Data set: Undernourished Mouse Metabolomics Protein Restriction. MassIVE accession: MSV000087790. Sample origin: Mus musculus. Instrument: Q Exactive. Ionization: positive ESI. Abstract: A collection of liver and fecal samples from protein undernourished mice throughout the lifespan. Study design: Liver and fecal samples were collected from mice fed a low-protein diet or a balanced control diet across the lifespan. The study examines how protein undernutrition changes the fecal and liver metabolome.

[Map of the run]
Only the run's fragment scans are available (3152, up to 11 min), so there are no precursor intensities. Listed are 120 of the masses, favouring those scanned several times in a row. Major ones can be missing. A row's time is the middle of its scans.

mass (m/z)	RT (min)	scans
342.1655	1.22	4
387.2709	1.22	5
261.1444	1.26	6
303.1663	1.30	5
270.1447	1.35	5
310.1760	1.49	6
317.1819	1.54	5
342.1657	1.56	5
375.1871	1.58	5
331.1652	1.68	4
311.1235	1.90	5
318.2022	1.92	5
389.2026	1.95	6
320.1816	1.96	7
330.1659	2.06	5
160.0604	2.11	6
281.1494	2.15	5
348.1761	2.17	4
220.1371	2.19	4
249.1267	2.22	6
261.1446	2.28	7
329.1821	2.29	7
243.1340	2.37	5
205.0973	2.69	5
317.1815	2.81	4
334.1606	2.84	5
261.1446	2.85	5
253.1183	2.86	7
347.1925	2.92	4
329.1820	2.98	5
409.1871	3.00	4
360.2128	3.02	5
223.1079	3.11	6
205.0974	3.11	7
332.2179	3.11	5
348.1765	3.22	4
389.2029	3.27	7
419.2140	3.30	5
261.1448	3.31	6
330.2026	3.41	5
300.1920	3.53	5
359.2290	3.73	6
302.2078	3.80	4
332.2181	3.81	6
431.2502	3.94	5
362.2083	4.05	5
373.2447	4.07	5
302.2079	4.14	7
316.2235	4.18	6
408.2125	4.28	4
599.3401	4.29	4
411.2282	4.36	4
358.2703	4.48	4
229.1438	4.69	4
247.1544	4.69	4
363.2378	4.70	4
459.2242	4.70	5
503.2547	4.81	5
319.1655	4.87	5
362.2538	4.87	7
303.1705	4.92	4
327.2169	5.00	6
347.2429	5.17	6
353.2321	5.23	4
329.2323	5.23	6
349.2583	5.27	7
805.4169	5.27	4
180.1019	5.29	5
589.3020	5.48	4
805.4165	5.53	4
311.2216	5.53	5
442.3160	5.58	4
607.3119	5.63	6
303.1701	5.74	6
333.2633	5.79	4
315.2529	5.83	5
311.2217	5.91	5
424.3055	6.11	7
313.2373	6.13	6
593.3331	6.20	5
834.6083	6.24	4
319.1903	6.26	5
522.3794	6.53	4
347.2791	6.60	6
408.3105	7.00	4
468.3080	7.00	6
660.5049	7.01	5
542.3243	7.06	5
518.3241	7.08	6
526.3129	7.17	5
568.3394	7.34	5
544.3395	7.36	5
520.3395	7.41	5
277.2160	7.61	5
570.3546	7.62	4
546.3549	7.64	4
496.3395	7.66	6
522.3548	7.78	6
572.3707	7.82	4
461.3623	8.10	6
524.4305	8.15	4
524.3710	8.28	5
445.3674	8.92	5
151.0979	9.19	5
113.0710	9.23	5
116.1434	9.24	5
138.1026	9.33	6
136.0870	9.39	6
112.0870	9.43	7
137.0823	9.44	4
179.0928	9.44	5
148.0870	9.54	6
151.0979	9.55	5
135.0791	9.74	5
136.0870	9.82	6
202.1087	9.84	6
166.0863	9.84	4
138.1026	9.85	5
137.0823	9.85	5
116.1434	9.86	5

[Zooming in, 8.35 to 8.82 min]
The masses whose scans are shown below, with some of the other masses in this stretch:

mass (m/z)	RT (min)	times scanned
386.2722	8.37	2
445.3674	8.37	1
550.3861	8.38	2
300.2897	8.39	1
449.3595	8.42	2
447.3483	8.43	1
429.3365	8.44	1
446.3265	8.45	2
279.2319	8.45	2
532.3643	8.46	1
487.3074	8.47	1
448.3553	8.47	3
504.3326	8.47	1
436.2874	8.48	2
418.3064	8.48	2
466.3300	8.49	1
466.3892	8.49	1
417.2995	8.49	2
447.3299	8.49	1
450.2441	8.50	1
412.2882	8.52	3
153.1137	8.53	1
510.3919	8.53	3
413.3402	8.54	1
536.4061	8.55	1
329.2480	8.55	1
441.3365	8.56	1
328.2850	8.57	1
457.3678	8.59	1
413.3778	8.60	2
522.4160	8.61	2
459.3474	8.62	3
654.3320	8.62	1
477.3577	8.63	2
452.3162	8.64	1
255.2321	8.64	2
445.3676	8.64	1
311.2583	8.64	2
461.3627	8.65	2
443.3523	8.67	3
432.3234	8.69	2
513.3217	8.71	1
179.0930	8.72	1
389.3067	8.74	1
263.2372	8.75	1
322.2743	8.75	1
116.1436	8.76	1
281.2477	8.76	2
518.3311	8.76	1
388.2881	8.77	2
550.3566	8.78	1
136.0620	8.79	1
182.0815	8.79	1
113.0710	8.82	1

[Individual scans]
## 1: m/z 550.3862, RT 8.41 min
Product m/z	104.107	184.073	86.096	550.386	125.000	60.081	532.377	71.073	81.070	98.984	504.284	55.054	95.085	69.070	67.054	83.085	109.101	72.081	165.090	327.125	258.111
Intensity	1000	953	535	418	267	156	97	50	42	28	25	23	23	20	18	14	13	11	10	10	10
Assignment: Fragments are those of a lysophosphatidylcholine. Mass fits LPC 20:1, C28H56NO7P, as [M+H]+.
Fragment ions: 550.386 = C28H57NO7P+ precursor; 532.377 = C28H55NO6P+ (loss of H2O); 184.073 = C5H15NO4P+; 125.000 = C2H6O4P+; 104.107 = C5H14NO+; 86.096 = C5H12N+; 81.070 = C6H9+; 60.081 = C3H10N+

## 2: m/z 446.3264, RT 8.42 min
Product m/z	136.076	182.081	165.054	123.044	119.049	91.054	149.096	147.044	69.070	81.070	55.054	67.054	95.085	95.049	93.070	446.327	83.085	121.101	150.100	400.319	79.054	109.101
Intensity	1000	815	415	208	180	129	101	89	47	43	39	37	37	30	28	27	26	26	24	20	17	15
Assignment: Ion formula C27H44NO4+; adduct and structure open. Confidence 1.00. Class: Carboxylic acids and derivatives.
Fragment ions: 446.327 = C27H44NO4+ precursor; 182.081 = C9H12NO3+; 165.054 = C9H9O3+; 149.096 = C10H13O+; 147.044 = C9H7O2+; 136.076 = C8H10NO+; 123.044 = C7H7O2+; 119.049 = C8H7O+; 91.054 = C7H7+; 81.070 = C6H9+; 69.070 = C5H9+

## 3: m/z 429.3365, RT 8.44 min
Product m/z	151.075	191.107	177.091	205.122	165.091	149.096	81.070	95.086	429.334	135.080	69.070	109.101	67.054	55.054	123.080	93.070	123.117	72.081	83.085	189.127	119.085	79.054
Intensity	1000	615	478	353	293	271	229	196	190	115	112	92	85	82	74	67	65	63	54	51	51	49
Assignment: Ion formula C28H45O3+; adduct and structure open. Confidence 0.99. Class: Prenol lipids.
Fragment ions: 429.334 = C28H45O3+ precursor; 205.122 = C13H17O2+; 191.107 = C12H15O2+; 189.127 = C13H17O+; 177.091 = C11H13O2+; 165.091 = C10H13O2+; 151.075 = C9H11O2+; 149.096 = C10H13O+; 135.080 = C9H11O+; 123.117 = C9H15+; 123.080 = C8H11O+; 119.085 = C9H11+; 109.101 = C8H13+; 95.086 = C7H11+; 93.070 = C7H9+; 83.085 = C6H11+; 81.070 = C6H9+; 79.054 = C6H7+; 69.070 = C5H9+; 67.054 = C5H7+; 55.054 = C4H7+

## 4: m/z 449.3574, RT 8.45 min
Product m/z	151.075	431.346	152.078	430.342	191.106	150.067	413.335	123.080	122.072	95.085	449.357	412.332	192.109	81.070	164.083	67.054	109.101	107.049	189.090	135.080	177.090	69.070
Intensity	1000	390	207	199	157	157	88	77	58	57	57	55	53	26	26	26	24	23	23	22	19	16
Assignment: Neutral losses: H2O to 431.346. By mass alone: 123.080 C8H11O+, 95.085 C7H11+. No formula scored well. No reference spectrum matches.

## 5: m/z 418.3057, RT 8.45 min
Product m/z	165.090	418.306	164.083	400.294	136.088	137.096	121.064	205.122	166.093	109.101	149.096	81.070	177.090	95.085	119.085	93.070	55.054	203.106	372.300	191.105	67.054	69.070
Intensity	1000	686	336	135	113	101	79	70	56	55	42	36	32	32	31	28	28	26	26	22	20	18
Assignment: C24H40N3O3+ fits the precursor's mass; [M+H]+ of C24H39N3O3. Structure not assigned.
Fragment ions: 418.306 = C24H40N3O3+ precursor; 400.294 = C24H38N3O2+ (loss of H2O); 205.122 = C13H17O2+; 165.090 = C10H13O2+; 164.083 = C10H12O2+•; 149.096 = C10H13O+; 137.096 = C9H13O+; 136.088 = C9H12O+•; 121.064 = C8H9O+; 109.101 = C8H13+

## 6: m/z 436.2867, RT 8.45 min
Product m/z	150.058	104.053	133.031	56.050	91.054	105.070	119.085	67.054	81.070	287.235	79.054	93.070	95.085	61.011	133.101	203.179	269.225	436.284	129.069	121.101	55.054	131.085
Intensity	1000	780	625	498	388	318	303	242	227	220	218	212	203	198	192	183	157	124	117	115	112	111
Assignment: Ion C25H42NO3S+, likely [M+H]+ of C25H41NO3S; structure open. Confidence 0.97. Class: Carboxylic acids and derivatives.
Fragment ions: 436.284 = C25H42NO3S+ precursor; 203.179 = C15H23+; 150.058 = C5H12NO2S+; 133.101 = C10H13+; 133.031 = C5H9O2S+; 131.085 = C10H11+; 129.069 = C10H9+; 121.101 = C9H13+; 119.085 = C9H11+; 105.070 = C8H9+; 104.053 = C4H10NS+; 95.085 = C7H11+; 93.070 = C7H9+; 91.054 = C7H7+; 81.070 = C6H9+; 79.054 = C6H7+; 67.054 = C5H7+; 61.011 = C2H5S+; 56.050 = C3H6N+; 55.054 = C4H7+

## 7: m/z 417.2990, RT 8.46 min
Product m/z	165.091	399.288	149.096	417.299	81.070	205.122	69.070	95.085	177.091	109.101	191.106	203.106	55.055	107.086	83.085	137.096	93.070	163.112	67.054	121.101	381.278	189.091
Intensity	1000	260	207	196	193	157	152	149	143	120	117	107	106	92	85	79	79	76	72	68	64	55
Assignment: Ion formula C26H41O4+; adduct and structure open. Confidence 1.00. Class: Prenol lipids.
Fragment ions: 417.299 = C26H41O4+ precursor; 399.288 = C26H39O3+ (loss of H2O); 381.278 = C26H37O2+ (loss of 2 H2O); 205.122 = C13H17O2+; 203.106 = C13H15O2+; 191.106 = C12H15O2+; 189.091 = C12H13O2+; 177.091 = C11H13O2+; 165.091 = C10H13O2+; 163.112 = C11H15O+; 149.096 = C10H13O+; 137.096 = C9H13O+; 121.101 = C9H13+; 109.101 = C8H13+; 107.086 = C8H11+; 95.085 = C7H11+; 93.070 = C7H9+; 83.085 = C6H11+; 81.070 = C6H9+; 69.070 = C5H9+; 67.054 = C5H7+; 55.055 = C4H7+

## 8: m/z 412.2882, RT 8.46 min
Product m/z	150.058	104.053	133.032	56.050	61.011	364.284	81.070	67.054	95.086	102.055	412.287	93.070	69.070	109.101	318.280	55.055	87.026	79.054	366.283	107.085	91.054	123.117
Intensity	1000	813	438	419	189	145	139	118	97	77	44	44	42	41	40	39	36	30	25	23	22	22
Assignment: FA 18:2 amide of methionine, C23H41NO3S, [M+H]+ (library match). Double-bond position and branching are not determined. Class: N-acyl amide.
Fragment ions: 412.287 = C23H42NO3S+ precursor; 366.283 = C22H40NOS+ (loss of CH2O2); 364.284 = C22H38NO3+ (loss of CH4S); 318.280 = C21H36NO+ (loss of C2H6O2S); 150.058 = C5H12NO2S+; 133.032 = C5H9O2S+; 123.117 = C9H15+; 109.101 = C8H13+; 107.085 = C8H11+; 104.053 = C4H10NS+; 102.055 = C4H8NO2+; 95.086 = C7H11+; 93.070 = C7H9+; 91.054 = C7H7+; 87.026 = C4H7S+; 81.070 = C6H9+; 79.054 = C6H7+; 69.070 = C5H9+; 67.054 = C5H7+; 61.011 = C2H5S+; 56.050 = C3H6N+; 55.055 = C4H7+

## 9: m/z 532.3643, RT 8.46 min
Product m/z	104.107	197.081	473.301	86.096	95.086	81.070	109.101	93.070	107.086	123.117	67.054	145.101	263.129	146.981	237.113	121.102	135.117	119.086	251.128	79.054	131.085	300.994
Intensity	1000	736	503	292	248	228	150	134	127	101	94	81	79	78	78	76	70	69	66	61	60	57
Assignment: Tentative composition C31H50NO6+. Confidence 0.90. Class: Prenol lipids. This scan alone may not settle the call.
Fragment ions: 251.128 = C14H19O4+; 197.081 = C10H13O4+; 145.101 = C11H13+; 135.117 = C10H15+; 131.085 = C10H11+; 123.117 = C9H15+; 121.102 = C9H13+; 119.086 = C9H11+; 109.101 = C8H13+; 107.086 = C8H11+; 95.086 = C7H11+; 93.070 = C7H9+; 81.070 = C6H9+; 79.054 = C6H7+; 67.054 = C5H7+

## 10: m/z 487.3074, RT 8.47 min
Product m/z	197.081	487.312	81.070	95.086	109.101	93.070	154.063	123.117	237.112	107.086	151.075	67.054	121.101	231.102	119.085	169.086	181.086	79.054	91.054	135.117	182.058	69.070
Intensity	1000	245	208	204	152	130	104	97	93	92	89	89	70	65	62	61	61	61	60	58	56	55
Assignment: Ion formula C29H43O6+; adduct and structure open. Confidence 0.99. Class: Prenol lipids.
Fragment ions: 237.112 = C13H17O4+; 231.102 = C14H15O3+; 197.081 = C10H13O4+; 181.086 = C10H13O3+; 169.086 = C9H13O3+; 154.063 = C8H10O3+•; 151.075 = C9H11O2+; 135.117 = C10H15+; 123.117 = C9H15+; 121.101 = C9H13+; 119.085 = C9H11+; 109.101 = C8H13+; 107.086 = C8H11+; 95.086 = C7H11+; 93.070 = C7H9+; 91.054 = C7H7+; 81.070 = C6H9+; 79.054 = C6H7+; 69.070 = C5H9+; 67.054 = C5H7+

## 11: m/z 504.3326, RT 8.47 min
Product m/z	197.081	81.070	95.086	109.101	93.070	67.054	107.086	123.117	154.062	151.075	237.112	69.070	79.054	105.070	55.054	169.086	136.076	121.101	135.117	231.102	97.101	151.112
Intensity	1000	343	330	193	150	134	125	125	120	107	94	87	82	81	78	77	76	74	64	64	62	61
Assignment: Ion C29H46NO6+, likely [M+NH4]+ of C29H42O6; structure open. Confidence 0.87.
Fragment ions: 237.112 = C13H17O4+; 231.102 = C14H15O3+; 197.081 = C10H13O4+; 169.086 = C9H13O3+; 154.062 = C8H10O3+•; 151.112 = C10H15O+; 151.075 = C9H11O2+; 135.117 = C10H15+; 123.117 = C9H15+; 121.101 = C9H13+; 109.101 = C8H13+; 107.086 = C8H11+; 105.070 = C8H9+; 97.101 = C7H13+; 95.086 = C7H11+; 93.070 = C7H9+; 81.070 = C6H9+; 79.054 = C6H7+; 69.070 = C5H9+; 67.054 = C5H7+; 55.054 = C4H7+

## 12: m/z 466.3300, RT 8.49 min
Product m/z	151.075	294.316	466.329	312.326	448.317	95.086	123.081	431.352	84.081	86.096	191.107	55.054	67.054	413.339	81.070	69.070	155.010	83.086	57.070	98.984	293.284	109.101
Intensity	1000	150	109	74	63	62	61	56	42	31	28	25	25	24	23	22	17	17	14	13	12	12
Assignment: A weak lead: LPE O-18:1, C23H48NO6P, [M+H]+. Confidence 0.69.
Fragment ions: 466.329 = C23H49NO6P+ precursor; 448.317 = C23H47NO5P+ (loss of H2O); 312.326 = C20H42NO+ (loss of C3H7O5P); 294.316 = C20H40N+ (loss of C3H9O6P); 151.075 = C9H11O2+; 123.081 = C8H11O+; 95.086 = C7H11+; 84.081 = C5H10N+

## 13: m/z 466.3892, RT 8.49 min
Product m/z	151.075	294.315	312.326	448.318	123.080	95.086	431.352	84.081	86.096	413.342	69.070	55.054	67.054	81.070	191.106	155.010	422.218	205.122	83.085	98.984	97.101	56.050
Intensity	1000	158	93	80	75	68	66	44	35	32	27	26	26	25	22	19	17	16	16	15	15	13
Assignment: Formula candidates: C28H52NO4+ 0.87. If C28H52NO4+: assigned product ions: 431.352 C28H47O3+, 312.326 C20H42NO+, 294.315 C20H40N+, 151.075 C9H11O2+, 123.080 C8H11O+, 95.086 C7H11+, 84.081 C5H10N+. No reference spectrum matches.

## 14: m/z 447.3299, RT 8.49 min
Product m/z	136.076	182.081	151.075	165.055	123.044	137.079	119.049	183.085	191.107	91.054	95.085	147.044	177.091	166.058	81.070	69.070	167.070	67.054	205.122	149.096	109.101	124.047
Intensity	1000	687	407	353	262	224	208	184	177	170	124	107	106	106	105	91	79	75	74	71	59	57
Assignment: By mass alone: 149.096 C10H13O+, 136.076 C8H10NO+, 123.044 C7H7O2+, 109.101 C8H13+, 95.085 C7H11+, 91.054 C7H7+, 81.070 C6H9+, 69.070 C5H9+, 67.054 C5H7+. Often a marker: 136.076 (tyrosine immonium), 91.054 (benzyl or tropylium); isomers are possible. No formula scored well. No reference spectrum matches.

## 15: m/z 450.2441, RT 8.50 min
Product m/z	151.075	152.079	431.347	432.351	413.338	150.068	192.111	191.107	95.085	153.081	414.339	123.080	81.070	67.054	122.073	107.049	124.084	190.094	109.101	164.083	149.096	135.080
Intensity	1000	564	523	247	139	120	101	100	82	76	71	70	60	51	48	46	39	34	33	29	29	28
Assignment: Elutes with scan 8, and the two masses fit one molecule, C23H41NO3S, as [M+H]+ there and [M+K]+ here. That would make the ion C23H41KNO3S+.

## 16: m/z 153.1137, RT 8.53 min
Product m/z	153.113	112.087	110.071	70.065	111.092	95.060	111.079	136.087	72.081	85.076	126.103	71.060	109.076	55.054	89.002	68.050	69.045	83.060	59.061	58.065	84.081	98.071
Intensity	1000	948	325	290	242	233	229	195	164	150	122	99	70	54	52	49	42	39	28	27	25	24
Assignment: Ion formula C7H13N4+; adduct and structure open. Confidence 1.00.
Fragment ions: 153.113 = C7H13N4+ precursor; 136.087 = C7H10N3+ (loss of NH3); 126.103 = C6H12N3+ (loss of HCN); 112.087 = C5H10N3+ (loss of C2H3N); 111.092 = C6H11N2+ (loss of CH2N2); 110.071 = C5H8N3+ (loss of C2H5N); 109.076 = C6H9N2+ (loss of CH4N2); 95.060 = C5H7N2+ (loss of C2H6N2); 85.076 = C4H9N2+ (loss of C3H4N2); 83.060 = C4H7N2+ (loss of C3H6N2); 72.081 = C4H10N+ (loss of C3H3N3); 71.060 = C3H7N2+ (loss of C4H6N2); 70.065 = C4H8N+ (loss of C3H5N3); 69.045 = C3H5N2+ (loss of C4H8N2); 68.050 = C4H6N+ (loss of C3H7N3); 55.054 = C4H7+ (loss of C3H6N4)

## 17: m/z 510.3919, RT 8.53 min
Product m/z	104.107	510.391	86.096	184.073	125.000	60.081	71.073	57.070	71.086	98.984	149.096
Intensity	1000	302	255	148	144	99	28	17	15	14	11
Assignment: Ion C26H57NO6P+, likely [M+H]+ of C26H56NO6P; structure open. Confidence 0.91. Class: Glycerophospholipids.
Fragment ions: 510.391 = C26H57NO6P+ precursor; 184.073 = C5H15NO4P+; 125.000 = C2H6O4P+; 104.107 = C5H14NO+; 86.096 = C5H12N+; 60.081 = C3H10N+

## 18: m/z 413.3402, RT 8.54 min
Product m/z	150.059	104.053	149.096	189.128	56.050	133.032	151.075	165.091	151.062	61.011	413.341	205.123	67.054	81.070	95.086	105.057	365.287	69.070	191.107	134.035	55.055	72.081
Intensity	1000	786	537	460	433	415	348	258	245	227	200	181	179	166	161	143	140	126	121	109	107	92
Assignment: Tentative composition C28H45O2+. This scan alone may not settle the call. Some main peaks are unassigned, so the spectrum may be mixed.

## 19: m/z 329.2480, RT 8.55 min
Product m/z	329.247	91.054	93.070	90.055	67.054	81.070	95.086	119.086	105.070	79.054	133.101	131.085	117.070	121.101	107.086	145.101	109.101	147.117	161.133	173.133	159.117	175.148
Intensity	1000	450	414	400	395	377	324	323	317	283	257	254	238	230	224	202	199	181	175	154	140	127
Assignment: Ion formula C22H33O2+; adduct and structure open. Confidence 1.00. Class: Fatty Acyls.
Fragment ions: 329.247 = C22H33O2+ precursor; 175.148 = C13H19+ (loss of C9H14O2); 173.133 = C13H17+ (loss of C9H16O2); 161.133 = C12H17+ (loss of C10H16O2); 159.117 = C12H15+ (loss of C10H18O2); 147.117 = C11H15+ (loss of C11H18O2); 145.101 = C11H13+ (loss of C11H20O2); 133.101 = C10H13+ (loss of C12H20O2); 131.085 = C10H11+ (loss of C12H22O2); 121.101 = C9H13+; 119.086 = C9H11+; 117.070 = C9H9+; 109.101 = C8H13+; 107.086 = C8H11+; 105.070 = C8H9+; 95.086 = C7H11+; 93.070 = C7H9+; 91.054 = C7H7+; 81.070 = C6H9+; 79.054 = C6H7+; 67.054 = C5H7+

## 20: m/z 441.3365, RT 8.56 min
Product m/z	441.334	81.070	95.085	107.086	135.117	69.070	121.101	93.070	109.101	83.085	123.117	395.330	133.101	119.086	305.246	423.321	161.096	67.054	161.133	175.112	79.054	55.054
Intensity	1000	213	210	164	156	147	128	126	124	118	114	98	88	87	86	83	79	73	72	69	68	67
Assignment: Ion formula C29H45O3+; adduct and structure open. Confidence 1.00. Class: Steroids and steroid derivatives.
Fragment ions: 441.334 = C29H45O3+ precursor; 395.330 = C28H43O+ (loss of CH2O2); 305.246 = C20H33O2+ (loss of C9H12O); 175.112 = C12H15O+; 161.133 = C12H17+; 161.096 = C11H13O+; 135.117 = C10H15+; 133.101 = C10H13+; 123.117 = C9H15+; 121.101 = C9H13+; 119.086 = C9H11+; 109.101 = C8H13+; 107.086 = C8H11+; 95.085 = C7H11+; 93.070 = C7H9+; 83.085 = C6H11+; 81.070 = C6H9+; 79.054 = C6H7+; 69.070 = C5H9+; 67.054 = C5H7+; 55.054 = C4H7+

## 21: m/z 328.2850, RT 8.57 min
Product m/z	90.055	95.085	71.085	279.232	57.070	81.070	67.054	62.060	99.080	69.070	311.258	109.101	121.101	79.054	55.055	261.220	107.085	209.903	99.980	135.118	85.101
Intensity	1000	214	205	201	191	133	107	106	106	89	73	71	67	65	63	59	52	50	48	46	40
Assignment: Level 3: C19H37NO3 | [M+H]+ | Ala-C16:0 or isomer | CCCCCCCCCCCCCCCC(=O)NC(C)C(=O)O Chain, branch and double-bond positions are not determined.
Fragment ions: 109.101 = C8H13+; 95.085 = C7H11+; 90.055 = C3H8NO2+; 85.101 = C6H13+; 81.070 = C6H9+; 71.085 = C5H11+; 69.070 = C5H9+; 67.054 = C5H7+; 57.070 = C4H9+; 55.055 = C4H7+

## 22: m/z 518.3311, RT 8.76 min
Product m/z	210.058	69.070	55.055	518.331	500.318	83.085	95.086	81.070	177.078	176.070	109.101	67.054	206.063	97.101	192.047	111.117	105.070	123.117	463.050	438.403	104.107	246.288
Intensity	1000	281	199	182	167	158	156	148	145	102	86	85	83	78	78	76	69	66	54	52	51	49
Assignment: By mass alone: 123.117 C9H15+, 111.117 C8H15+, 109.101 C8H13+, 105.070 C8H9+, 104.107 C5H14NO+, 97.101 C7H13+, 95.086 C7H11+, 83.085 C6H11+, 81.070 C6H9+, 69.070 C5H9+, 67.054 C5H7+, 55.055 C4H7+. Formula candidates: C30H48NO4S+ 0.39. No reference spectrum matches.

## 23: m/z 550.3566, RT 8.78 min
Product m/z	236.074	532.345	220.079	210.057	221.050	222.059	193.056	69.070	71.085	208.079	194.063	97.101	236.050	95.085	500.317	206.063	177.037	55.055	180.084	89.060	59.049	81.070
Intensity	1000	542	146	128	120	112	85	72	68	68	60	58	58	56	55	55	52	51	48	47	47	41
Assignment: Tentative composition C31H52NO5S+. Confidence 0.52.
Fragment ions: 532.345 = C31H50NO4S+ (loss of H2O); 500.317 = C30H46NO3S+; 236.074 = C12H14NO2S+; 222.059 = C11H12NO2S+; 221.050 = C11H11NO2S+•; 220.079 = C12H14NOS+; 210.057 = C10H12NO2S+; 208.079 = C11H14NOS+; 206.063 = C11H12NOS+; 194.063 = C10H12NOS+; 180.084 = C10H14NS+; 177.037 = C10H9OS+; 97.101 = C7H13+; 95.085 = C7H11+; 81.070 = C6H9+; 71.085 = C5H11+; 69.070 = C5H9+; 59.049 = C3H7O+; 55.055 = C4H7+

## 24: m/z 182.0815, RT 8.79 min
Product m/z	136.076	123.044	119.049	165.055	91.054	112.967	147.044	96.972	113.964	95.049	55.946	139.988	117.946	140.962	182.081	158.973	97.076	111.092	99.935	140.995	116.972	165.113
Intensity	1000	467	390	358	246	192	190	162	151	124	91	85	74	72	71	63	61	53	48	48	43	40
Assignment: [M+H]+ of C9H11NO3, probably Tyrosine, NC(Cc1ccc(O)cc1)C(=O)O. Confidence 0.87. Class: Carboxylic acids and derivatives.
Candidates for C9H11NO3 [M+H]+, with the chance of each: 87% Tyrosine, NC(Cc1ccc(O)cc1)C(=O)O; 13% other
Fragment ions: 182.081 = C9H12NO3+ precursor; 165.055 = C9H9O3+ (loss of NH3); 147.044 = C9H7O2+ (loss of H2O + NH3); 136.076 = C8H10NO+ tyrosine immonium; 123.044 = C7H7O2+ (loss of C2H5NO); 119.049 = C8H7O+ (loss of CH5NO2); 95.049 = C6H7O+ (piece *c1ccc(O)cc1); 91.054 = C7H7+ benzyl/tropylium

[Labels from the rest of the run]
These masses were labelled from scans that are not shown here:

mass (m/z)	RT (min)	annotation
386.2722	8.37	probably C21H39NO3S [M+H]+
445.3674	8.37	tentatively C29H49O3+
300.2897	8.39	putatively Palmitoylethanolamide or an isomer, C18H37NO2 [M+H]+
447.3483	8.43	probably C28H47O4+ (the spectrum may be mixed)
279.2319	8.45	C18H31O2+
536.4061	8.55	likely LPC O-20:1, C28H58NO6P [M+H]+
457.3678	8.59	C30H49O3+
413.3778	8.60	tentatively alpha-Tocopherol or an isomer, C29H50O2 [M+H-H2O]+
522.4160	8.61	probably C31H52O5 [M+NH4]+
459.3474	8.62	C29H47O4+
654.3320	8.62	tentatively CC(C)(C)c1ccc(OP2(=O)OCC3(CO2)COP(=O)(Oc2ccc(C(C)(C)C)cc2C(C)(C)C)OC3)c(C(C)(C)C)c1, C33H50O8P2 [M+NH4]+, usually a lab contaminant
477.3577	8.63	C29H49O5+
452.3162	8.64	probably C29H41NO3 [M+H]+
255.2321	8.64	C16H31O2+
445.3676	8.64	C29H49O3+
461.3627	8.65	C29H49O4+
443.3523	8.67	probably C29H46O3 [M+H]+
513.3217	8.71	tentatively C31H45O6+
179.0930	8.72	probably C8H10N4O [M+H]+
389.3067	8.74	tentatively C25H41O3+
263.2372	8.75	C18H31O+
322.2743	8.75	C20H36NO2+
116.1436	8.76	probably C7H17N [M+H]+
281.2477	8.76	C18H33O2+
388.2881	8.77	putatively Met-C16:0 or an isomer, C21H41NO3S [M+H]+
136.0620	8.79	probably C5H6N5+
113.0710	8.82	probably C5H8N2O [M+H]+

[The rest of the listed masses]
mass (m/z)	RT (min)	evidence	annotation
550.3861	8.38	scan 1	LPC 20:1, C28H56NO7P [M+H]+
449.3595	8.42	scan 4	unlabelled
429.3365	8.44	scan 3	C28H45O3+
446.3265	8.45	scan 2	C27H44NO4+
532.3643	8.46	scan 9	tentatively C31H50NO6+
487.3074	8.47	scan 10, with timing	probably [M+H]+ of the molecule that gives 504.3326 (C29H42O6)
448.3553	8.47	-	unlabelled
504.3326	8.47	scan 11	probably C29H42O6 [M+NH4]+
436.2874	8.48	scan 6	probably C25H41NO3S [M+H]+
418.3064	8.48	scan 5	probably C24H39N3O3 [M+H]+
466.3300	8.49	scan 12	tentatively LPE O-18:1, C23H48NO6P [M+H]+
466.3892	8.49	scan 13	unlabelled
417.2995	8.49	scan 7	C26H41O4+
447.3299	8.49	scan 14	unlabelled
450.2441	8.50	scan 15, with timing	probably [M+K]+ of the molecule that gives 412.2882 (putatively FA 18:2 amide of methionine)
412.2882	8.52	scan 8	putatively FA 18:2 amide of methionine, C23H41NO3S [M+H]+
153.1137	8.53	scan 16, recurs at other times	C7H13N4+ (perhaps background, or a peak's tail)
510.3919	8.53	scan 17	probably C26H56NO6P [M+H]+
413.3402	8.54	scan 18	tentatively C28H45O2+ (the spectrum may be mixed)
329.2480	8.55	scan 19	C22H33O2+
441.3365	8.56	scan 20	C29H45O3+
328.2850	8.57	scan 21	tentatively Ala-C16:0 or an isomer, C19H37NO3 [M+H]+
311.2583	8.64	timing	probably [M+H-NH3]+ of the molecule that gives 328.2850 (tentatively Ala-C16:0 or an isomer)
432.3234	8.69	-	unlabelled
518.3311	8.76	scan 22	unlabelled
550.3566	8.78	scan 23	tentatively C31H52NO5S+
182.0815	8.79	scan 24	likely Tyrosine, C9H11NO3 [M+H]+

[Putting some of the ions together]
- At 8.47 min, 2 masses probably come from one molecule, C29H42O6: 504.3326 [M+NH4]+ and 487.3074 [M+H]+.
- At 8.52 min, 2 masses probably come from one molecule, putatively FA 18:2 amide of methionine (C23H41NO3S): 412.2882 [M+H]+ and 450.2441 [M+K]+.
- At 8.57 min, 2 masses probably come from one molecule, tentatively Ala-C16:0 or an isomer (C19H37NO3): 328.2850 [M+H]+ and 311.2583 [M+H-NH3]+.